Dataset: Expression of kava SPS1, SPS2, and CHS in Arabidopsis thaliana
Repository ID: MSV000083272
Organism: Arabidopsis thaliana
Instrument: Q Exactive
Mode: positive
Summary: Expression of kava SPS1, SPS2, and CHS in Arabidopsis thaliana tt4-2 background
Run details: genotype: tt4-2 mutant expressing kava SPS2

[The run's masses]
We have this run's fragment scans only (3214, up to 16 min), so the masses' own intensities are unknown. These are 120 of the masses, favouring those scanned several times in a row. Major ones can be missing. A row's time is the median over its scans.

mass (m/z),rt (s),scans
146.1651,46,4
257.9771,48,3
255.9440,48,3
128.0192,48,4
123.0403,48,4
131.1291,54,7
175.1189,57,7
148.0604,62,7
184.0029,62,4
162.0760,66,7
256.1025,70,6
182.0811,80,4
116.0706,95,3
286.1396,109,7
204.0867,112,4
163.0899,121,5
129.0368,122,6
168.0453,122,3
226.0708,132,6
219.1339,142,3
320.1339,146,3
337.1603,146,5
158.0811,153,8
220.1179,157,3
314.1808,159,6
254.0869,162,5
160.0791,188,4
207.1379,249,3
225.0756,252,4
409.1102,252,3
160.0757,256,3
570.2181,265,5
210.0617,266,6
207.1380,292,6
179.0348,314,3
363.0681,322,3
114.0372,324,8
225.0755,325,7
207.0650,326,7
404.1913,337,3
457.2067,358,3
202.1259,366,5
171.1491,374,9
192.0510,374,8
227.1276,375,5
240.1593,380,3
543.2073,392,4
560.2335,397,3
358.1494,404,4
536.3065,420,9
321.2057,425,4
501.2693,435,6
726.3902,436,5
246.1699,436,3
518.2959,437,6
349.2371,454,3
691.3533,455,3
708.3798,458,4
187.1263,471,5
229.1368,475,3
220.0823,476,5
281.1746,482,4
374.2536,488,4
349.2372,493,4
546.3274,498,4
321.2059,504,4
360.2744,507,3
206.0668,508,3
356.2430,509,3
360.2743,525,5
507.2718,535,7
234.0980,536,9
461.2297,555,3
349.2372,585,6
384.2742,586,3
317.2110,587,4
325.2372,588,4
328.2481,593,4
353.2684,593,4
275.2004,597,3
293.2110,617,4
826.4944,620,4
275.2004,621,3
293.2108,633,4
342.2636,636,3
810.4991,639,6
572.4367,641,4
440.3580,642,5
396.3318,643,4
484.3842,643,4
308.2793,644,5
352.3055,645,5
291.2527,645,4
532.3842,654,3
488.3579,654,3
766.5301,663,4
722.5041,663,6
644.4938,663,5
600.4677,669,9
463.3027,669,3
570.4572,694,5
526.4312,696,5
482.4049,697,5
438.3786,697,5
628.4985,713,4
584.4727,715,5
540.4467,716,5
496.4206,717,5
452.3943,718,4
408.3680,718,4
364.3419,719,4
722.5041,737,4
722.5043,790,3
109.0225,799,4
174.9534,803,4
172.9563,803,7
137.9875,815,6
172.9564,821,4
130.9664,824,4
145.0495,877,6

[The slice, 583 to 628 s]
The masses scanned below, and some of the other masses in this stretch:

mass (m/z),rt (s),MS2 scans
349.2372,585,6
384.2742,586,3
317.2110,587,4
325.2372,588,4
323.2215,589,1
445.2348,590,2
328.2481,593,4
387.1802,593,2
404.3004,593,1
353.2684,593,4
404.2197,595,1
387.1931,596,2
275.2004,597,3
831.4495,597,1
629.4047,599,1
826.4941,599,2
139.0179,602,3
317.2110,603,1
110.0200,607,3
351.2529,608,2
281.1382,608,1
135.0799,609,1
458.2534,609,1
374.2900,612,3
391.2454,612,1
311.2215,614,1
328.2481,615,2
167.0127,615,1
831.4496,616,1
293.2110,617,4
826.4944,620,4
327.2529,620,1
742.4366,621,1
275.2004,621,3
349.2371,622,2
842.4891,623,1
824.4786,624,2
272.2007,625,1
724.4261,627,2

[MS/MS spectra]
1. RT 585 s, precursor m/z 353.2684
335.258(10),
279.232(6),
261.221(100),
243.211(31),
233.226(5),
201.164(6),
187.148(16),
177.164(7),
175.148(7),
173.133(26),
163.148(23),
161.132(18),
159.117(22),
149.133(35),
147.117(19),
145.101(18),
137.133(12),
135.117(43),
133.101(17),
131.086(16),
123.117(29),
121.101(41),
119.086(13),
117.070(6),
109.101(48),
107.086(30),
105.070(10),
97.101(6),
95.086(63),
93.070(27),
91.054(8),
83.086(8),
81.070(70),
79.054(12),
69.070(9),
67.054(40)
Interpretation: Lipid MG 18:3 (C21H36O4, [M+H]+); chains and positions are not fixed.
Annotated peaks: m/z 335.258 C21H35O3+ (loss of H2O); m/z 279.232 C18H31O2+ (loss of C3H6O2); m/z 261.221 C18H29O+ (loss of C3H8O3); m/z 243.211 C18H27+; m/z 233.226 C17H29+; m/z 187.148 C14H19+; m/z 177.164 C13H21+; m/z 175.148 C13H19+; m/z 173.133 C13H17+; m/z 163.148 C12H19+; m/z 161.132 C12H17+; m/z 159.117 C12H15+; m/z 149.133 C11H17+; m/z 147.117 C11H15+; m/z 145.101 C11H13+; m/z 137.133 C10H17+; m/z 135.117 C10H15+; m/z 133.101 C10H13+; m/z 131.086 C10H11+; m/z 123.117 C9H15+; m/z 121.101 C9H13+; m/z 119.086 C9H11+; m/z 117.070 C9H9+; m/z 109.101 C8H13+; m/z 107.086 C8H11+; m/z 105.070 C8H9+; m/z 97.101 C7H13+; m/z 95.086 C7H11+; m/z 93.070 C7H9+; m/z 91.054 C7H7+; m/z 83.086 C6H11+; m/z 81.070 C6H9+; m/z 79.054 C6H7+; m/z 69.070 C5H9+; m/z 67.054 C5H7+

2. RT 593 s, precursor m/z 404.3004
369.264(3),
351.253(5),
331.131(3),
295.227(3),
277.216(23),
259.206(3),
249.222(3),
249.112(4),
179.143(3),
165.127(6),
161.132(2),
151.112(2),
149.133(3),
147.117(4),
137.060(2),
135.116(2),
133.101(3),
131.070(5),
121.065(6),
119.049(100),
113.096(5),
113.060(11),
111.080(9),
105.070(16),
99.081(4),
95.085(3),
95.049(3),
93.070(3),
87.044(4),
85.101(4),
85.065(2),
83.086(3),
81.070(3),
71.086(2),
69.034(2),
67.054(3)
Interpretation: Candidate ion formulas, none certain: C21H42NO6+ 0.76. Under C21H42NO6+: assigned product ions: 351.253 C21H35O4+, 277.216 C18H29O2+, 165.127 C11H17O+, 147.117 C11H15+, 131.070 C6H11O3+, 121.065 C8H9O+, 119.049 C8H7O+, 113.096 C7H13O+, 113.060 C6H9O2+, 111.080 C7H11O+, 105.070 C8H9+, 99.081 C6H11O+. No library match.

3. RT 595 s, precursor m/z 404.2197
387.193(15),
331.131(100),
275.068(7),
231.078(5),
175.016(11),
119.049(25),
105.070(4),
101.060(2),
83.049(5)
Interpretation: Reads as metal adduct ion.

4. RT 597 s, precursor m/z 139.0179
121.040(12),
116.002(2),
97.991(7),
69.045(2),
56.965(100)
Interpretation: Probably not a sample metabolite as such: calcium adduct ion, CaC4H7N2O+. This scan alone may not settle the call.

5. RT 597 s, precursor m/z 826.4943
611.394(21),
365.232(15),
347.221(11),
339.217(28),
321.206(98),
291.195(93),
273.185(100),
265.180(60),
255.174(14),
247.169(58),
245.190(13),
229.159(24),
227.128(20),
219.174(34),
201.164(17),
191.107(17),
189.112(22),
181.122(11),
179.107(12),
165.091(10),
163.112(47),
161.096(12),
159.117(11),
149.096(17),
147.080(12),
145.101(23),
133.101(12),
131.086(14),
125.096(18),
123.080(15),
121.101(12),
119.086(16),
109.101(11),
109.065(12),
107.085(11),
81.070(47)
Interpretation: Ion C43H72NO14+, likely [M+NH4]+ of C43H68O14; structure open.
Annotated peaks: m/z 365.232 C21H33O5+; m/z 347.221 C21H31O4+; m/z 339.217 C19H31O5+; m/z 321.206 C19H29O4+; m/z 291.195 C18H27O3+; m/z 273.185 C18H25O2+; m/z 265.180 C16H25O3+; m/z 255.174 C18H23O+; m/z 247.169 C16H23O2+; m/z 245.190 C17H25O+; m/z 229.159 C16H21O+; m/z 227.128 C12H19O4+; m/z 219.174 C15H23O+; m/z 201.164 C15H21+; m/z 191.107 C12H15O2+; m/z 189.112 C9H17O4+; m/z 181.122 C11H17O2+; m/z 179.107 C11H15O2+; m/z 165.091 C10H13O2+; m/z 163.112 C11H15O+; m/z 161.096 C11H13O+; m/z 159.117 C12H15+; m/z 149.096 C10H13O+; m/z 147.080 C10H11O+; m/z 145.101 C11H13+; m/z 133.101 C10H13+; m/z 131.086 C10H11+; m/z 125.096 C8H13O+; m/z 123.080 C8H11O+; m/z 121.101 C9H13+; m/z 119.086 C9H11+; m/z 109.101 C8H13+; m/z 109.065 C7H9O+; m/z 107.085 C8H11+; m/z 81.070 C6H9+

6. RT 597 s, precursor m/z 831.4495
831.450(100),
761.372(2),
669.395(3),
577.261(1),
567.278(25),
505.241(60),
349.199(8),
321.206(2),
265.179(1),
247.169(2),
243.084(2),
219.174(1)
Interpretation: Comes out with scan 5, and the two masses fit one molecule, C43H68O14, as [M+NH4]+ there and [M+Na]+ here. So this ion is probably C43H68NaO14+.
Annotated peaks: m/z 831.450 precursor; m/z 567.278 C27H44NaO11+; m/z 505.241 C25H38NaO9+; m/z 349.199 C18H30NaO5+

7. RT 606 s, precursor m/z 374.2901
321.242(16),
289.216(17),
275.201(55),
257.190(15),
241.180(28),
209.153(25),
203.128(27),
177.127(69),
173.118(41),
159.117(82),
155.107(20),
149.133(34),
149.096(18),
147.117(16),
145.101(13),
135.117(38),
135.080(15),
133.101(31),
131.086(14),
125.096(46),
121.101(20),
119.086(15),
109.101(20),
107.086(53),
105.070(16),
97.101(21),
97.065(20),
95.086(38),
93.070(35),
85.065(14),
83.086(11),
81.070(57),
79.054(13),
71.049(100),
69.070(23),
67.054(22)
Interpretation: Ion C20H40NO5+, likely [M+NH4]+ of C20H36O5; structure open.
Annotated peaks: m/z 321.242 C20H33O3+ (loss of 2 H2O + NH3); m/z 289.216 C19H29O2+; m/z 275.201 C18H27O2+; m/z 257.190 C18H25O+; m/z 241.180 C14H25O3+; m/z 203.128 C10H19O4+; m/z 177.127 C12H17O+; m/z 173.118 C9H17O3+; m/z 159.117 C12H15+; m/z 155.107 C9H15O2+; m/z 149.133 C11H17+; m/z 149.096 C10H13O+; m/z 147.117 C11H15+; m/z 145.101 C11H13+; m/z 135.117 C10H15+; m/z 135.080 C9H11O+; m/z 133.101 C10H13+; m/z 131.086 C10H11+; m/z 125.096 C8H13O+; m/z 121.101 C9H13+; m/z 119.086 C9H11+; m/z 109.101 C8H13+; m/z 107.086 C8H11+; m/z 105.070 C8H9+; m/z 97.101 C7H13+; m/z 97.065 C6H9O+; m/z 95.086 C7H11+; m/z 93.070 C7H9+; m/z 85.065 C5H9O+; m/z 83.086 C6H11+; m/z 81.070 C6H9+; m/z 79.054 C6H7+; m/z 71.049 C4H7O+; m/z 69.070 C5H9+; m/z 67.054 C5H7+

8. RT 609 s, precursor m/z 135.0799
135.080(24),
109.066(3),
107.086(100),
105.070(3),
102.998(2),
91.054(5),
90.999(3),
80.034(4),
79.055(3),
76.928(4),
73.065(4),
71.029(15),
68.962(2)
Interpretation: Ion C9H11O+, likely [M+H]+ of C9H10O; structure open. Class: Benzene and substituted derivatives.
Structure candidates for C9H10O [M+H]+, most likely first: 15% 3,4-Dimethylbenzaldehyde, Cc1ccc(C=O)cc1C; 7% 2,4-Dimethylbenzaldehyde, Cc1ccc(C=O)c(C)c1; 4% 3,5-Dimethylbenzaldehyde, Cc1cc(C)cc(C=O)c1; 74% something else
Annotated peaks: m/z 135.080 precursor; m/z 107.086 C8H11+ (loss of CO); m/z 91.054 C7H7+ (loss of C2H4O)

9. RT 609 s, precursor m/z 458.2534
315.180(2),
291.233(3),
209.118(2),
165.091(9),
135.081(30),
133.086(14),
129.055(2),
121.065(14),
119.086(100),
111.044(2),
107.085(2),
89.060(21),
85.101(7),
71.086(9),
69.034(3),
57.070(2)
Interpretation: Best ion formula, uncertain: C26H36NO6+. The call may need more than this one scan.
Annotated peaks: m/z 165.091 C10H13O2+; m/z 135.081 C9H11O+; m/z 121.065 C8H9O+; m/z 119.086 C9H11+; m/z 85.101 C6H13+; m/z 71.086 C5H11+

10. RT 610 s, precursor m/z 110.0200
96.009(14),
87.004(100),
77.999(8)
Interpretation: Reads as inorganic or metal-containing ion.

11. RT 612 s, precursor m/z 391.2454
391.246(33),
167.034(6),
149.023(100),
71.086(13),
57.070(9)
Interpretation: Ion C21H36NaO5+, likely [M+Na]+ of C21H36O5; structure open. Another ion of the same compound would help confirm this.
Annotated peaks: m/z 391.246 precursor; m/z 167.034 C8H7O4+; m/z 149.023 C8H5O3+; m/z 71.086 C5H11+; m/z 57.070 C4H9+

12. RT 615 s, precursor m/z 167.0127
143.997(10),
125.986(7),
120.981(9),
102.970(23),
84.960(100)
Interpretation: Reads as inorganic or metal-containing ion.

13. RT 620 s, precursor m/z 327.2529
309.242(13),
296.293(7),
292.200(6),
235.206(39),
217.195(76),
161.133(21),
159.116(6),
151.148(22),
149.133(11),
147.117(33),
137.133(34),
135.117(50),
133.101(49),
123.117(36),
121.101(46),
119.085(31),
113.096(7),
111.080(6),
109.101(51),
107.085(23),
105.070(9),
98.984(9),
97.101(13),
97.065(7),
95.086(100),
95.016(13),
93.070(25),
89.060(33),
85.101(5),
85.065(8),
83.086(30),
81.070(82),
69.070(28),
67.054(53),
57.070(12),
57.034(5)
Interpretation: Tentatively the lipid MG 16:2 (C19H34O4, [M+H]+).
Annotated peaks: m/z 309.242 C19H33O3+ (loss of H2O); m/z 235.206 C16H27O+ (loss of C3H8O3); m/z 217.195 C16H25+; m/z 161.133 C12H17+; m/z 159.116 C12H15+; m/z 151.148 C11H19+; m/z 149.133 C11H17+; m/z 147.117 C11H15+; m/z 137.133 C10H17+; m/z 135.117 C10H15+; m/z 133.101 C10H13+; m/z 123.117 C9H15+; m/z 121.101 C9H13+; m/z 119.085 C9H11+; m/z 113.096 C7H13O+; m/z 111.080 C7H11O+; m/z 109.101 C8H13+; m/z 107.085 C8H11+; m/z 105.070 C8H9+; m/z 97.101 C7H13+; m/z 97.065 C6H9O+; m/z 95.086 C7H11+; m/z 93.070 C7H9+; m/z 85.101 C6H13+; m/z 85.065 C5H9O+; m/z 83.086 C6H11+; m/z 81.070 C6H9+; m/z 69.070 C5H9+; m/z 67.054 C5H7+; m/z 57.070 C4H9+; m/z 57.034 C3H5O+

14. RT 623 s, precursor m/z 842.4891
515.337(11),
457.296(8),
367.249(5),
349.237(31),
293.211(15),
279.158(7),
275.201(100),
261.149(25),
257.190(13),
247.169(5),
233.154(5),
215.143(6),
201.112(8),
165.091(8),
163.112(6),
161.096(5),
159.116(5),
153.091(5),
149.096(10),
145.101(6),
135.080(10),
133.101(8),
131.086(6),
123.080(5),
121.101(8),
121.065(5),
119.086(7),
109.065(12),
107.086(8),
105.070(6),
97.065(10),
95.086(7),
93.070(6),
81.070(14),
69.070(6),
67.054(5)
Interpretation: Best ion formula, uncertain: C43H72NO15+.
Annotated peaks: m/z 515.337 C31H47O6+; m/z 457.296 C28H41O5+; m/z 367.249 C21H35O5+; m/z 349.237 C21H33O4+; m/z 293.211 C18H29O3+; m/z 279.158 C16H23O4+; m/z 275.201 C18H27O2+; m/z 261.149 C16H21O3+; m/z 257.190 C18H25O+; m/z 247.169 C16H23O2+; m/z 233.154 C15H21O2+; m/z 215.143 C15H19O+; m/z 201.112 C10H17O4+; m/z 165.091 C10H13O2+; m/z 163.112 C11H15O+; m/z 161.096 C11H13O+; m/z 159.116 C12H15+; m/z 153.091 C9H13O2+; m/z 149.096 C10H13O+; m/z 145.101 C11H13+; m/z 135.080 C9H11O+; m/z 133.101 C10H13+; m/z 131.086 C10H11+; m/z 123.080 C8H11O+; m/z 121.101 C9H13+; m/z 121.065 C8H9O+; m/z 119.086 C9H11+; m/z 109.065 C7H9O+; m/z 107.086 C8H11+; m/z 105.070 C8H9+; m/z 97.065 C6H9O+; m/z 95.086 C7H11+; m/z 93.070 C7H9+; m/z 81.070 C6H9+; m/z 69.070 C5H9+; m/z 67.054 C5H7+

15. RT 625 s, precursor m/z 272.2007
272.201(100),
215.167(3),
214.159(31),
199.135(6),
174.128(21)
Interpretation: Best ion formula, uncertain: C18H26NO+.
Annotated peaks: m/z 272.201 precursor; m/z 215.167 C15H21N+•; m/z 214.159 C15H20N+ (loss of C3H6O); m/z 199.135 C14H17N+•; m/z 174.128 C12H16N+ (loss of C6H10O)

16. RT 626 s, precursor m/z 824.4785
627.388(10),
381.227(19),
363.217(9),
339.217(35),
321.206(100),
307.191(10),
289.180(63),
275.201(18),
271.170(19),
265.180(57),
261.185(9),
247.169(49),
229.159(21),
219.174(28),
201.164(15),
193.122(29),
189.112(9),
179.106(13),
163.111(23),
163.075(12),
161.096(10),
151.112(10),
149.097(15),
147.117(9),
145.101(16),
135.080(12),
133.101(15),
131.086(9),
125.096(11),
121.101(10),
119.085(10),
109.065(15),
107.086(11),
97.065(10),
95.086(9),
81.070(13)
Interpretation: Ion C43H70NO14+, likely [M+NH4]+ of C43H66O14; structure open.
Annotated peaks: m/z 627.388 C37H55O8+; m/z 381.227 C21H33O6+; m/z 363.217 C21H31O5+; m/z 339.217 C19H31O5+; m/z 321.206 C19H29O4+; m/z 307.191 C18H27O4+; m/z 289.180 C18H25O3+; m/z 275.201 C18H27O2+; m/z 271.170 C18H23O2+; m/z 265.180 C16H25O3+; m/z 261.185 C17H25O2+; m/z 247.169 C16H23O2+; m/z 229.159 C16H21O+; m/z 219.174 C15H23O+; m/z 201.164 C15H21+; m/z 193.122 C12H17O2+; m/z 189.112 C9H17O4+; m/z 179.106 C11H15O2+; m/z 163.111 C11H15O+; m/z 163.075 C10H11O2+; m/z 161.096 C11H13O+; m/z 151.112 C10H15O+; m/z 149.097 C10H13O+; m/z 147.117 C11H15+; m/z 145.101 C11H13+; m/z 135.080 C9H11O+; m/z 133.101 C10H13+; m/z 131.086 C10H11+; m/z 125.096 C8H13O+; m/z 121.101 C9H13+; m/z 119.085 C9H11+; m/z 109.065 C7H9O+; m/z 107.086 C8H11+; m/z 97.065 C6H9O+; m/z 95.086 C7H11+; m/z 81.070 C6H9+

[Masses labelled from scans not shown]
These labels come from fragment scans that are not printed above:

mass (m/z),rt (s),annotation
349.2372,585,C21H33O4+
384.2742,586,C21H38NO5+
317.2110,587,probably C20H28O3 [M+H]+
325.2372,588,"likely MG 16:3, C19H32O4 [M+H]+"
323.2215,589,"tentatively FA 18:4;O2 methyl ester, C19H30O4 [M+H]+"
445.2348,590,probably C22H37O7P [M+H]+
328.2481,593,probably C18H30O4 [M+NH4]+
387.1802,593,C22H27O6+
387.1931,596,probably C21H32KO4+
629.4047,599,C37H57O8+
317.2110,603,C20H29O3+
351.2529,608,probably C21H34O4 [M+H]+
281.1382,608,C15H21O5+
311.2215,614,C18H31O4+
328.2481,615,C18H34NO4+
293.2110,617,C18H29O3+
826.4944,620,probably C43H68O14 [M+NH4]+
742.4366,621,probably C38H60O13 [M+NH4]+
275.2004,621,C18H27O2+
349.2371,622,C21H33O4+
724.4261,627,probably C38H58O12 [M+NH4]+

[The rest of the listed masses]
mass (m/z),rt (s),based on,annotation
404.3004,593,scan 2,unlabelled
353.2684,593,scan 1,"MG 18:3, C21H36O4 [M+H]+"
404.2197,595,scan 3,probably a metal adduct ion
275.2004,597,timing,probably [M+H-2H2O]+ of the molecule that gives 328.2481 (C18H30O4)
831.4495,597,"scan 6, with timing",probably [M+Na]+ of the molecule that gives 826.4941 (C43H68O14)
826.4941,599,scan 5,probably C43H68O14 [M+NH4]+
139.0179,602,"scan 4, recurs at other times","probably a calcium adduct ion (perhaps background, or a peak's tail)"
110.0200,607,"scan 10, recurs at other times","probably an inorganic or metal-containing ion (perhaps background, or a peak's tail)"
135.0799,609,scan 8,probably C9H10O [M+H]+
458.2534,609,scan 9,tentatively C26H36NO6+
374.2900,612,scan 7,probably C20H36O5 [M+NH4]+
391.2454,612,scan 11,probably C21H36O5 [M+Na]+
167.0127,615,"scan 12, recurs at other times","probably an inorganic or metal-containing ion (perhaps background, or a peak's tail)"
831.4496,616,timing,probably [M+Na]+ of the molecule that gives 826.4944 (C43H68O14)
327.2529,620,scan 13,"tentatively MG 16:2, C19H34O4 [M+H]+"
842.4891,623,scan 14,tentatively C43H72NO15+
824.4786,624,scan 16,probably C43H66O14 [M+NH4]+
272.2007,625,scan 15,tentatively C18H26NO+

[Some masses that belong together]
- At 593 s, 2 masses probably come from one molecule, C18H30O4: 328.2481 [M+NH4]+ and 275.2004 [M+H-2H2O]+.
- At 599 s, 2 masses probably come from one molecule, C43H68O14: 826.4941 [M+NH4]+ and 831.4495 [M+Na]+.
- At 620 s, 2 masses probably come from one molecule, C43H68O14: 826.4944 [M+NH4]+ and 831.4496 [M+Na]+.